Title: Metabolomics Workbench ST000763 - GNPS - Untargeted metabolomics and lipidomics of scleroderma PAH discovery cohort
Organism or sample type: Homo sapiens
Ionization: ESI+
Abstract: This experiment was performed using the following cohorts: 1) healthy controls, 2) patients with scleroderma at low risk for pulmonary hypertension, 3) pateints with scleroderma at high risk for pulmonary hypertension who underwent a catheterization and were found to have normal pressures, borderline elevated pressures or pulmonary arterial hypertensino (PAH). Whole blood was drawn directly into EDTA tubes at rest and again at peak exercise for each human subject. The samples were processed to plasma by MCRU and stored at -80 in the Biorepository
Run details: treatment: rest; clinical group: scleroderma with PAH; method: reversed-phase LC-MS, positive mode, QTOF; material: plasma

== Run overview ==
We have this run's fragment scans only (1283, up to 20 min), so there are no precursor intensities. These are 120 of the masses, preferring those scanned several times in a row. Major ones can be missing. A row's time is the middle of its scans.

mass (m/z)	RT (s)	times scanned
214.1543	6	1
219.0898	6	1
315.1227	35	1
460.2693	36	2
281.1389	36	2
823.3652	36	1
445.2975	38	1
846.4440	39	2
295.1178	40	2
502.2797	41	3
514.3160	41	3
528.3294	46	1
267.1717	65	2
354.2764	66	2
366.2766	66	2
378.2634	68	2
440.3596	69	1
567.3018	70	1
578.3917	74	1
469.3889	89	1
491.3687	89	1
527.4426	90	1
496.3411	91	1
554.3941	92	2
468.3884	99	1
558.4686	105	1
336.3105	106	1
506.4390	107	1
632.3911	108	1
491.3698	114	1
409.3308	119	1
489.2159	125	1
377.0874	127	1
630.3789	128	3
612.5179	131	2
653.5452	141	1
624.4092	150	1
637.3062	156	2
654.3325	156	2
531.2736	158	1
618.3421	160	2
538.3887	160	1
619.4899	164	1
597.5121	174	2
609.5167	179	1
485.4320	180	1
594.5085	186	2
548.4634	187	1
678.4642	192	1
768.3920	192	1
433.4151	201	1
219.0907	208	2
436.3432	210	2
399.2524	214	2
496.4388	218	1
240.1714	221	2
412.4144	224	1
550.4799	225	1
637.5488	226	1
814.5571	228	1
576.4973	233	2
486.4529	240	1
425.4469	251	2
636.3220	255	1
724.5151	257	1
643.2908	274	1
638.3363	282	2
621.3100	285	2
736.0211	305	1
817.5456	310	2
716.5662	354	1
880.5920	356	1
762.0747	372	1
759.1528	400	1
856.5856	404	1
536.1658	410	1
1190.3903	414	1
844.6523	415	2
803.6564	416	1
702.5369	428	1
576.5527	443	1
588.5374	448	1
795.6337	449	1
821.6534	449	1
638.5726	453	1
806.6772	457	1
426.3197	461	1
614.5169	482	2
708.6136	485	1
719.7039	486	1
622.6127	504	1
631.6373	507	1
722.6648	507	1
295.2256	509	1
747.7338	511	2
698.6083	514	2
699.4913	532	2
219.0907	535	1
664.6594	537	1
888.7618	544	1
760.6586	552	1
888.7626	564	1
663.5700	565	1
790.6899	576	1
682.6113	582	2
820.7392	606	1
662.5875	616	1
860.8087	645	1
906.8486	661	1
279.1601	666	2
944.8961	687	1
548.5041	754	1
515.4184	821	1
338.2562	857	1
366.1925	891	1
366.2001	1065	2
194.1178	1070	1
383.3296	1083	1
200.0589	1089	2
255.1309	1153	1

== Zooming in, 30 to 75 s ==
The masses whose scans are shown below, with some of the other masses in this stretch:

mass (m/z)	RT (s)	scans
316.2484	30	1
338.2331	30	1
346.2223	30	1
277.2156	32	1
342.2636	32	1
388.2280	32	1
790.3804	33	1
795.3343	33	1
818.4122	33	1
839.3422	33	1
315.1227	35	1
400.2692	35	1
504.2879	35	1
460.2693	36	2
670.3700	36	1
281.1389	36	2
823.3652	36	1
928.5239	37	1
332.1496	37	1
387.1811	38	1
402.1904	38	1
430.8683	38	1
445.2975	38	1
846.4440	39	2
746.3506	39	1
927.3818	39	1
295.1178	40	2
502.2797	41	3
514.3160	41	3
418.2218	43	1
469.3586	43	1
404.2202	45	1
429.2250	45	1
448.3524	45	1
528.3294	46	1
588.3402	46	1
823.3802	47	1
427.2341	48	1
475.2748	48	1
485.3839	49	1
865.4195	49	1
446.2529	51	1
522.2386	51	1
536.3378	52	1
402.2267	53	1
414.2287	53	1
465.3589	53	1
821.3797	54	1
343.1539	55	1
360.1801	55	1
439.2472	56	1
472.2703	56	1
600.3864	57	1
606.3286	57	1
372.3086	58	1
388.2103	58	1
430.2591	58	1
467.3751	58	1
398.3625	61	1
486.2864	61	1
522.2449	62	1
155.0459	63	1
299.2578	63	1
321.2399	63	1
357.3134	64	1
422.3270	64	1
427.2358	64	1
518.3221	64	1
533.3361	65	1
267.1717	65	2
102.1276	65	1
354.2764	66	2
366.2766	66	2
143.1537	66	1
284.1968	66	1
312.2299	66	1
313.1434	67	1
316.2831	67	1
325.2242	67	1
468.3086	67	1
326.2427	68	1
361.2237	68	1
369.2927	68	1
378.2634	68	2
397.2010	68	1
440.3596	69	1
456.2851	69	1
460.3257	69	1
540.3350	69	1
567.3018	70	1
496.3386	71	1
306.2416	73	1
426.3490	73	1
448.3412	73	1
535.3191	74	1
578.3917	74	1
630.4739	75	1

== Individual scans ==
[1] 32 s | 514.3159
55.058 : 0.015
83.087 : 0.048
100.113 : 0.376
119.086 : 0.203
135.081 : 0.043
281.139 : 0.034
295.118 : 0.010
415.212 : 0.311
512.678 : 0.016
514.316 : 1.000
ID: Fragments with one fitting formula: 119.086 C9H11+, 100.113 C6H14N+. Formula candidates: C30H44NO6+ 0.47. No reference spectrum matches.

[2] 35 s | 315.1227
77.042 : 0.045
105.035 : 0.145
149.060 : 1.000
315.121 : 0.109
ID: Likely Diethylene glycol dibenzoate, O=C(OCCOCCOC(=O)c1ccccc1)c1ccccc1 (C18H18O5, [M+H]+). Likely class: Benzene and substituted derivatives.
Ranked candidates for C18H18O5 [M+H]+: Diethylene glycol dibenzoate, O=C(OCCOCCOC(=O)c1ccccc1)c1ccccc1 (0.89) | none of these (0.11)

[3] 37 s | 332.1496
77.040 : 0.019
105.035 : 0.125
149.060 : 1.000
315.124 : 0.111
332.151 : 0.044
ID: Elutes with scan 2, and together they fit one molecule, C18H18O5, as [M+H]+ there and [M+NH4]+ here. Precursor loses NH3 to 315.124. Likely Diethylene glycol dibenzoate, O=C(OCCOCCOC(=O)c1ccccc1)c1ccccc1 (C18H18O5, [M+NH4]+). Likely class: Benzene and substituted derivatives.
Ranked candidates for C18H18O5 [M+NH4]+: Diethylene glycol dibenzoate, O=C(OCCOCCOC(=O)c1ccccc1)c1ccccc1 (0.87) | none of these (0.13)

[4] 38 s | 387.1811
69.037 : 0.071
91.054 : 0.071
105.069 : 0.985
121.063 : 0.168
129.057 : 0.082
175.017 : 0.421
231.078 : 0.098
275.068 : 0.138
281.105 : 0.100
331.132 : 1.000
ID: Fragments with one fitting formula: 91.054 C7H7+. Formula candidates: C20H24FN4O3+ 0.11. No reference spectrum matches.

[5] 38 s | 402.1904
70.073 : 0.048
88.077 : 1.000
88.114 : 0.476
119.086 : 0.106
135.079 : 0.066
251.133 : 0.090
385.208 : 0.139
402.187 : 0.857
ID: Fragments with one fitting formula: 119.086 C9H11+, 88.077 C4H10NO+. No confident formula. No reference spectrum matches.

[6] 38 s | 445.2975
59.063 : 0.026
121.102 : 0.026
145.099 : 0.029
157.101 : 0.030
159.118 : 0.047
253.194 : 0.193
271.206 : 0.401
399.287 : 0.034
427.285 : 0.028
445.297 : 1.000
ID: Fragments: 427.285 C27H39O4+, 399.287 C26H39O3+, 271.206 C19H27O+, 253.194 C19H25+, 159.118 C12H15+, 157.101 C12H13+. C27H41O5+; most likely C27H40O5 as [M+H]+. No structure assigned. Likely class: Steroids and steroid derivatives.

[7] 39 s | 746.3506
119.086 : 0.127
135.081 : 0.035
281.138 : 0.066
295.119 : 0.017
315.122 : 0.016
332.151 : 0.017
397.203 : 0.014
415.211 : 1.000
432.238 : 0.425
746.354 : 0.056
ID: Fragments with one fitting formula: 119.086 C9H11+. Formula candidates: C35H57NO14P+ 0.15. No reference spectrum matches.

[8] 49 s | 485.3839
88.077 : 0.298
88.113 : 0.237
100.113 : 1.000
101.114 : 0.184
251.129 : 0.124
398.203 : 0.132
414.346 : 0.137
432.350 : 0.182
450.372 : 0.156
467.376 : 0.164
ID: Precursor loses H2O to 467.376. Ion formula probably C28H53O6+. This ion alone may not settle the call.

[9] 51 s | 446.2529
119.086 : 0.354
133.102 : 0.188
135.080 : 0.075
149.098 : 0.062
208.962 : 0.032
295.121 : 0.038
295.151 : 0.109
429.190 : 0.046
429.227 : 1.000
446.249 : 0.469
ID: Precursor loses NH3 to 429.227. Ion formula probably C25H36NO6+. This ion alone may not settle the call.

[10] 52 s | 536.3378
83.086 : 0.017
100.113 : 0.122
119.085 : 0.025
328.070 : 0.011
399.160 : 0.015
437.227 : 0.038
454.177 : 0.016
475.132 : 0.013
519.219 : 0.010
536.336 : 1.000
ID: Fragments with one fitting formula: 119.085 C9H11+, 100.113 C6H14N+, 83.086 C6H11+. No confident formula. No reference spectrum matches.

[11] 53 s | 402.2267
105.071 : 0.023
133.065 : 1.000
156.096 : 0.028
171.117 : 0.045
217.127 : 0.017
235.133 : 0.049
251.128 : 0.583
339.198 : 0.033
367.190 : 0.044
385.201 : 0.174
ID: Precursor loses NH3 to 385.201. Ion formula probably C23H32NO5+.

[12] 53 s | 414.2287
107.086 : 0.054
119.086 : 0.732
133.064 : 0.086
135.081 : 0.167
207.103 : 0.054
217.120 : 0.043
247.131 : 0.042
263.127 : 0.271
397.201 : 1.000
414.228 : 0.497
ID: Assigned product ions: 397.201 C24H29O5+, 263.127 C15H19O4+, 119.086 C9H11+. C24H32NO5+; most likely C24H28O5 as [M+NH4]+. No structure assigned.

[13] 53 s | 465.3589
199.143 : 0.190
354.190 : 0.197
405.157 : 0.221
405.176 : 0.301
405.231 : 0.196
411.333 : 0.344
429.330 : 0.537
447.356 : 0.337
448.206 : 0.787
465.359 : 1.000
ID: Ion formula probably C28H49O5+. A better scan would help confirm this.

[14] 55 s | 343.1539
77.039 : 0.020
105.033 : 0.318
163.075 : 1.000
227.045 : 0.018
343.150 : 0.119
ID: [M+H]+ of C20H22O5; best candidate, uncertain: Di(propylene glycol) dibenzoate, CC(COCC(C)OC(=O)c1ccccc1)OC(=O)c1ccccc1. Likely class: Benzene and substituted derivatives.
Ranked candidates for C20H22O5 [M+H]+: Di(propylene glycol) dibenzoate, CC(COCC(C)OC(=O)c1ccccc1)OC(=O)c1ccccc1 (0.69) | 2-(2-benzoyloxypropoxy)propyl benzoate, CC(COC(=O)c1ccccc1)OCC(C)OC(=O)c1ccccc1 (0.09) | 3-(3-benzoyloxypropoxy)propyl benzoate, O=C(OCCCOCCCOC(=O)c1ccccc1)c1ccccc1 (0.08) | 2-(1-benzoyloxypropan-2-yloxy)propyl benzoate, CC(COC(=O)c1ccccc1)OC(C)COC(=O)c1ccccc1 (0.08) | none of these (0.06)

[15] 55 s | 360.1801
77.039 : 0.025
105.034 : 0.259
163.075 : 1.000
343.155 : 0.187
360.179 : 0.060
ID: Appears at about the same time as scan 14, and together they fit one molecule, C20H22O5, as [M+H]+ there and [M+NH4]+ here. Precursor loses NH3 to 343.155. [M+NH4]+ of C20H22O5; a weak lead is Di(propylene glycol) dibenzoate, CC(COCC(C)OC(=O)c1ccccc1)OC(=O)c1ccccc1 or something close to it.
Ranked candidates for C20H22O5 [M+NH4]+: Di(propylene glycol) dibenzoate, CC(COCC(C)OC(=O)c1ccccc1)OC(=O)c1ccccc1 (0.40) | 3-(3-benzoyloxypropoxy)propyl benzoate, O=C(OCCCOCCCOC(=O)c1ccccc1)c1ccccc1 (0.08) | 2-(2-benzoyloxypropoxy)propyl benzoate, CC(COC(=O)c1ccccc1)OCC(C)OC(=O)c1ccccc1 (0.04) | 2-(1-benzoyloxypropan-2-yloxy)propyl benzoate, CC(COC(=O)c1ccccc1)OC(C)COC(=O)c1ccccc1 (0.03) | none of these (0.45)

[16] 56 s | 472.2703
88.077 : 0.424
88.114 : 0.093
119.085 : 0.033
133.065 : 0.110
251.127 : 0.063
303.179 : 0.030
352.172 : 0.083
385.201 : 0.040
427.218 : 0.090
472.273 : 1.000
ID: Fragments with one fitting formula: 119.085 C9H11+. No confident formula. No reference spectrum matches.

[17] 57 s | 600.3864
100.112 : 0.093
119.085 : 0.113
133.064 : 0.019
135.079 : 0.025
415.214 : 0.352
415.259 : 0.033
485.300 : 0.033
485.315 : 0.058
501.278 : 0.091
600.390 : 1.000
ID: Fragments with one fitting formula: 119.085 C9H11+, 100.112 C6H14N+. No confident formula. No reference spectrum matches.

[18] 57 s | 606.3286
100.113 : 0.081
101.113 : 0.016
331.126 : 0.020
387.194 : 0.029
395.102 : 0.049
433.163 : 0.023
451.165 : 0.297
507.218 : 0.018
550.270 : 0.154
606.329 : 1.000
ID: Precursor loses C4H8 to 550.270. Fragments with one fitting formula: 100.113 C6H14N+. No confident formula. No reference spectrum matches.

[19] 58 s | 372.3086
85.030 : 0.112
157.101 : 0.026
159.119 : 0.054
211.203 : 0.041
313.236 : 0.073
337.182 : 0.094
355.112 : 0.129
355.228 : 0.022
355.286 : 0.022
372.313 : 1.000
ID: Precursor loses C3H9N to 313.236. Fragment formulas: 313.236 C18H33O4+, 85.030 C4H5O2+. Ion formula probably C21H42NO4+.

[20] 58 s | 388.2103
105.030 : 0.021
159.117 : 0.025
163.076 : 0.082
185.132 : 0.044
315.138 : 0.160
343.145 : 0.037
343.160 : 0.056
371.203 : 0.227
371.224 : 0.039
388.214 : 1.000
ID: Precursor loses C8H13NO5 to 185.132. Fragments with one fitting formula: 159.117 C12H15+. No confident formula. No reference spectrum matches.

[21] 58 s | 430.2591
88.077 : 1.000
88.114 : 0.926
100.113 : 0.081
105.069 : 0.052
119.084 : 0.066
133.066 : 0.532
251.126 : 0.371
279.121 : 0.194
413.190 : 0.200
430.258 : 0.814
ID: Fragments with one fitting formula: 100.113 C6H14N+, 88.077 C4H10NO+. No confident formula. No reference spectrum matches.

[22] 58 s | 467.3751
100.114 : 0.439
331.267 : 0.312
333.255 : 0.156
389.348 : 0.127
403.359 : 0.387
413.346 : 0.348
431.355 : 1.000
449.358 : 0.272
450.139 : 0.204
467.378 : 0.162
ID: Precursor loses 2 H2O to 431.355, 3 H2O to 413.346, CH2O2 + H2O to 403.359. Ion formula probably C28H51O5+. A better scan would help confirm this.

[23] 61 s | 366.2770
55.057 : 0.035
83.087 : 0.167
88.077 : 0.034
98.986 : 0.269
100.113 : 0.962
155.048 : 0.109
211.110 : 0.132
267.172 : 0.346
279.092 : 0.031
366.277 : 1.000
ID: Ion formula probably C18H41NO4P+. Likely class: Organic phosphoric acids and derivatives.

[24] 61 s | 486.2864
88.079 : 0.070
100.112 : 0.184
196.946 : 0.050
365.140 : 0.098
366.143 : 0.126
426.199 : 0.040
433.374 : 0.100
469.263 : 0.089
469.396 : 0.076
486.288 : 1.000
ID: Precursor loses NH3 to 469.263. Fragments with one fitting formula: 100.112 C6H14N+. No confident formula. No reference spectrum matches.

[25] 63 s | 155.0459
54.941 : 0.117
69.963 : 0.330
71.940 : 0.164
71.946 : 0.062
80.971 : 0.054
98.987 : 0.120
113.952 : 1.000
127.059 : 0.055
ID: Likely inorganic or metal-containing ion.

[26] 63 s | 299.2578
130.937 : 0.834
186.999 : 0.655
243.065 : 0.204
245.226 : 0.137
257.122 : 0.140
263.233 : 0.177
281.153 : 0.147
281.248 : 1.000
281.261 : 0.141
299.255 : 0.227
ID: Precursor loses H2O to 281.248, 3 H2O to 245.226. Assigned product ions: 281.248 C18H33O2+, 245.226 C18H29+. C18H35O3+; most likely C18H34O3 as [M+H]+. No structure assigned.

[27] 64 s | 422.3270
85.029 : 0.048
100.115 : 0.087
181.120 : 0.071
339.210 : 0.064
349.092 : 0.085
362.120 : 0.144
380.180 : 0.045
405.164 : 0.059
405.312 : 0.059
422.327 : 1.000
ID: Fragments with one fitting formula: 85.029 C4H5O2+. No confident formula. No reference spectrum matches.

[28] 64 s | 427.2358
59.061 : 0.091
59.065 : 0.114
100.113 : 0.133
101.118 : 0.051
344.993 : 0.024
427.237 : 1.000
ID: Fragments with one fitting formula: 100.113 C6H14N+, 59.061 C2H7N2+. No confident formula. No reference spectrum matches.

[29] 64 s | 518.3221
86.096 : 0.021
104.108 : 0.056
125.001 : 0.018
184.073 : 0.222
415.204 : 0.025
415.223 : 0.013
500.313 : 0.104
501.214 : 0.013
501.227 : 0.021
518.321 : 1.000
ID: lysophosphatidylcholine; LPC 18:3; C26H48NO7P; [M+H]+.

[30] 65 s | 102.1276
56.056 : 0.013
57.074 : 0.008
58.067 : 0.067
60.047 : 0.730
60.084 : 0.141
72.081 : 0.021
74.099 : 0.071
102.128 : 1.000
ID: Ion formula probably C6H16N+.

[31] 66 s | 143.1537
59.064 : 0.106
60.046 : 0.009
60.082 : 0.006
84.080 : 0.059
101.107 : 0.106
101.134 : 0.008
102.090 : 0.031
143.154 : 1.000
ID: Precursor loses C3H6 to 101.107, C3H9N to 84.080. C8H19N2+; most likely C8H18N2 as [M+H]+. No structure assigned. Likely class: Organonitrogen compounds.
Ranked candidates for C8H18N2 [M+H]+: N,N'-di(propan-2-yl)ethene-1,2-diamine, CC(C)NC=CNC(C)C (0.06) | N,N'-di(propan-2-yl)ethanimidamide, CC(=NC(C)C)NC(C)C (0.06) | none of these (0.88)

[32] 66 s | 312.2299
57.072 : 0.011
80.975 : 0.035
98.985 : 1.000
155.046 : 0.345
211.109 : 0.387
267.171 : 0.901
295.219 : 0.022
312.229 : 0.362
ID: Precursor loses C2H7N to 267.171. C14H35NO4P+; most likely C14H31O4P as [M+NH4]+. No structure assigned. Likely class: Organic phosphoric acids and derivatives.
Ranked candidates for C14H31O4P [M+NH4]+: dibutyl hexyl phosphate, CCCCCCOP(=O)(OCCCC)OCCCC (0.11) | butyl ethyl octyl phosphate, CCCCCCCCOP(=O)(OCC)OCCCC (0.04) | none of these (0.85)

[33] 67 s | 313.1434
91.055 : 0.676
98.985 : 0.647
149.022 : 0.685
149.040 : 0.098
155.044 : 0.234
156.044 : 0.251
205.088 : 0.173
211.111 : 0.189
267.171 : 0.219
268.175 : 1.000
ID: Assigned ions: 211.111 C15H15O+, 91.055 C7H7+. Composition C19H21O4+; not identified further. Possibly formed in the source. Much of the strong signal is not assigned to this ion.

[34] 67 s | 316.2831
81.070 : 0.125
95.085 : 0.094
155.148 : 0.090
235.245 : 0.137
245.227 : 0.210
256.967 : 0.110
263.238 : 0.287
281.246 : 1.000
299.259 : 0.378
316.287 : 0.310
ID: Elutes with scan 26, and the two masses fit one molecule, C18H34O3, as [M+H]+ there and [M+NH4]+ here. So this ion is probably C18H38NO3+.
Ranked candidates for C18H34O3 [M+NH4]+: 10-Oxooctadecanoic acid, CCCCCCCCC(=O)CCCCCCCCC(=O)O (0.13) | 12-Oxooctadecanoic acid, CCCCCCC(=O)CCCCCCCCCCC(=O)O (0.12) | 5-Ketostearic acid, CCCCCCCCCCCCCC(=O)CCCC(=O)O (0.10) | 8-oxo-octadecanoic acid, CCCCCCCCCCC(=O)CCCCCCC(=O)O (0.06) | 9-Oxooctadecanoic acid, CCCCCCCCCC(=O)CCCCCCCC(=O)O (0.06) | none of these (0.53)

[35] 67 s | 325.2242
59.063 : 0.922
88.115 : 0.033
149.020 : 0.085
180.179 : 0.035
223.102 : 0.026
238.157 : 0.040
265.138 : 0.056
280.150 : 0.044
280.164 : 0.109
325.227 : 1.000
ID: Composition C14H34N2O4P+; not identified further. This ion alone may not settle the call.

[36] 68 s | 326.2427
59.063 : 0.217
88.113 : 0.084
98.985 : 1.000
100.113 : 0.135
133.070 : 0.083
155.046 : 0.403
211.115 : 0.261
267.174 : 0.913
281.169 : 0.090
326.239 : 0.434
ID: Ion formula probably C15H37NO4P+.
Ranked candidates for C15H33O4P [M+NH4]+: dibutyl heptyl phosphate, CCCCCCCOP(=O)(OCCCC)OCCCC (0.21) | none of these (0.79)

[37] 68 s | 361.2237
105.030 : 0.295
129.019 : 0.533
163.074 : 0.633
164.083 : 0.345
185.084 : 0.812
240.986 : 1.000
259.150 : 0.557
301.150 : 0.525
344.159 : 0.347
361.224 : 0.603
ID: Composition C18H33O7+; not identified further. Much of the strong signal is not assigned to this ion.

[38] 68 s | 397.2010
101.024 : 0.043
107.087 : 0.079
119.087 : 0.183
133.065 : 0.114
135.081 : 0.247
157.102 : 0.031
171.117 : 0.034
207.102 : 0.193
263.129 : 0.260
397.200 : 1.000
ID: Ion formula probably C24H29O5+.
Ranked candidates for C24H30O6 [M+H-H2O]+: Dimethyldibenzylidene sorbitol, Cc1ccc(C2OC3COC(c4ccc(C)c(C)c4)OC3C(C(O)CO)O2)cc1C (0.10) | Cc1cc(C)cc(C2OC3COC(c4cc(C)cc(C)c4)OC3C(C(O)CO)O2)c1 (0.03) | none of these (0.87)

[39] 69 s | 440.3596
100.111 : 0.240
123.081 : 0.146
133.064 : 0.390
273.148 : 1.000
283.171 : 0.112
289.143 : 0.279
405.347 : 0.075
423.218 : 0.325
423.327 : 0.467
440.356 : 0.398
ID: Ion formula probably C22H50NO7+. A better scan would help confirm this.

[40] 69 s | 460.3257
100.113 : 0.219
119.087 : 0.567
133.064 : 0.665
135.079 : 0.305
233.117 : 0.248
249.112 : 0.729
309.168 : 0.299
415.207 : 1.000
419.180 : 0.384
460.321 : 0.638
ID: Fragments with one fitting formula: 119.087 C9H11+, 100.113 C6H14N+. No confident formula. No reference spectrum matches.

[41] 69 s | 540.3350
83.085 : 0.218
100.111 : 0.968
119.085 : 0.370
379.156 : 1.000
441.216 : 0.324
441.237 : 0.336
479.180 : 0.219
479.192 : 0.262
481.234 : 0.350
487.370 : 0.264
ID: Fragments with one fitting formula: 100.111 C6H14N+, 83.085 C6H11+. No confident formula. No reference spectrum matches.

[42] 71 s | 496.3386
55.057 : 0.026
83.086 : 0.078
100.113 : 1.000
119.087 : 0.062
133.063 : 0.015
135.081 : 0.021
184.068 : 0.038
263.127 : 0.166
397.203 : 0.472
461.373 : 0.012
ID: Fragments with one fitting formula: 100.113 C6H14N+, 83.086 C6H11+. No confident formula. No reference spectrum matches.

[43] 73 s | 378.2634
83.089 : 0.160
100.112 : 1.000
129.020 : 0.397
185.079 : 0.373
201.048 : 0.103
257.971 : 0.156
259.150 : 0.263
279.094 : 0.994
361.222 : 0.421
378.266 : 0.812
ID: Ion formula probably C22H36NO4+. A better scan would help confirm this.

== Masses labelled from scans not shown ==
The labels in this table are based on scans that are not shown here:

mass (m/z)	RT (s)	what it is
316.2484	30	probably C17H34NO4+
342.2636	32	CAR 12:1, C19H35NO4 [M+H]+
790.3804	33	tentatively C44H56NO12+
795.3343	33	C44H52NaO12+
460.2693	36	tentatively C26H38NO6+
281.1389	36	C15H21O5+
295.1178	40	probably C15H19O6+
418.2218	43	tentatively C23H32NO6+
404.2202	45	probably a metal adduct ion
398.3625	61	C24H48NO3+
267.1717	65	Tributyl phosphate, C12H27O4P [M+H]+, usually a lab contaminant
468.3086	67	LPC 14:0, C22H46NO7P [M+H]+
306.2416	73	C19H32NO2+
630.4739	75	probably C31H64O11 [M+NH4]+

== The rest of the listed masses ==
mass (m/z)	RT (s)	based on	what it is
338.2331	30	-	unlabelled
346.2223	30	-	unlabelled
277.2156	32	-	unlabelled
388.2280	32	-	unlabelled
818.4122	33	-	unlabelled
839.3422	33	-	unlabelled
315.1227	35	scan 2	likely Diethylene glycol dibenzoate, C18H18O5 [M+H]+, usually a lab contaminant
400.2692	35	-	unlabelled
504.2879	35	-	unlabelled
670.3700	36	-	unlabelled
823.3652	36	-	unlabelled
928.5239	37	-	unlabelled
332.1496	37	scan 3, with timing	probably [M+NH4]+ of the molecule that gives 315.1227 (likely Diethylene glycol dibenzoate), usually a lab contaminant
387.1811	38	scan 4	unlabelled
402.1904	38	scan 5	unlabelled
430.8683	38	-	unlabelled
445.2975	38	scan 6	probably C27H40O5 [M+H]+
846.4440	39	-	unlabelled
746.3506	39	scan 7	unlabelled
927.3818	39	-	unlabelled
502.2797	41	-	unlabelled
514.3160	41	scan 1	unlabelled
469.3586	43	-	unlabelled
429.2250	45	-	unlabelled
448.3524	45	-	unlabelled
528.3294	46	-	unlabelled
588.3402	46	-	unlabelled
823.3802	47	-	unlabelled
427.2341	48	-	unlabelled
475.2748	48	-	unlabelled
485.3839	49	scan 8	tentatively C28H53O6+
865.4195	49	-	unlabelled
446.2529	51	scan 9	tentatively C25H36NO6+
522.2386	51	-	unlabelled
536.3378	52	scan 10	unlabelled
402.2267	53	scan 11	tentatively C23H32NO5+
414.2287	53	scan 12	probably C24H28O5 [M+NH4]+
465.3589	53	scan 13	tentatively C28H49O5+
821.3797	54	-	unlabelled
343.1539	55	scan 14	tentatively Di(propylene glycol) dibenzoate, C20H22O5 [M+H]+, usually a lab contaminant
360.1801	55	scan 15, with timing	probably [M+NH4]+ of the molecule that gives 343.1539 (tentatively Di(propylene glycol) dibenzoate), usually a lab contaminant
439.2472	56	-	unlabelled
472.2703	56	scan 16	unlabelled
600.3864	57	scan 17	unlabelled
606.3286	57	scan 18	unlabelled
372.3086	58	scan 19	tentatively C21H42NO4+
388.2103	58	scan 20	unlabelled
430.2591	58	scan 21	unlabelled
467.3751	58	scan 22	tentatively C28H51O5+
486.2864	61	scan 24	unlabelled
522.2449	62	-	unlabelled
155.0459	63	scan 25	probably an inorganic or metal-containing ion
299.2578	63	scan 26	probably C18H34O3 [M+H]+
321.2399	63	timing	probably [M+Na]+ of the molecule that gives 299.2578 (C18H34O3)
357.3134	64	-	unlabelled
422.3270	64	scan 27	unlabelled
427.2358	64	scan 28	unlabelled
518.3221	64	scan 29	LPC 18:3, C26H48NO7P [M+H]+
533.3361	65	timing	probably [2M+H]+ of the molecule that gives 267.1717 (Tributyl phosphate), usually a lab contaminant
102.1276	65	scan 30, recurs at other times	tentatively C6H16N+ (perhaps background, or a peak's tail)
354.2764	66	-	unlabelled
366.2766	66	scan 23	tentatively C18H41NO4P+
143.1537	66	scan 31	probably C8H18N2 [M+H]+
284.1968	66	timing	probably [M+NH4]+ of the molecule that gives 267.1717 (Tributyl phosphate), usually a lab contaminant
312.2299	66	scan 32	probably C14H31O4P [M+NH4]+
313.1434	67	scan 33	probably C19H21O4+ (the spectrum may be mixed)
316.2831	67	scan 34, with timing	probably [M+NH4]+ of the molecule that gives 299.2578 (C18H34O3)
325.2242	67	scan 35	probably C14H34N2O4P+
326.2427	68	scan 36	tentatively C15H37NO4P+
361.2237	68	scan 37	probably C18H33O7+ (the spectrum may be mixed)
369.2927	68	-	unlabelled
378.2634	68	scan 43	tentatively C22H36NO4+
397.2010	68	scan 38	tentatively C24H29O5+
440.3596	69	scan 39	tentatively C22H50NO7+
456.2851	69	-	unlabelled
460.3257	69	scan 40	unlabelled
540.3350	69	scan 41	unlabelled
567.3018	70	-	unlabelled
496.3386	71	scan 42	unlabelled
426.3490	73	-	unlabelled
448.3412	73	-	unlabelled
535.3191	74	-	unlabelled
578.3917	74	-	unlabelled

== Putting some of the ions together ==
- At 35 s, 2 masses probably come from one molecule, likely Diethylene glycol dibenzoate (C18H18O5), usually a lab contaminant: 315.1227 [M+H]+ and 332.1496 [M+NH4]+.
- At 55 s, 2 masses probably come from one molecule, tentatively Di(propylene glycol) dibenzoate (C20H22O5), usually a lab contaminant: 343.1539 [M+H]+ and 360.1801 [M+NH4]+.
- At 63 s, 3 masses probably come from one molecule, C18H34O3: 299.2578 [M+H]+, 321.2399 [M+Na]+ and 316.2831 [M+NH4]+.
- At 65 s, 3 masses probably come from one molecule, Tributyl phosphate (C12H27O4P), usually a lab contaminant: 267.1717 [M+H]+, 284.1968 [M+NH4]+ and 533.3361 [2M+H]+.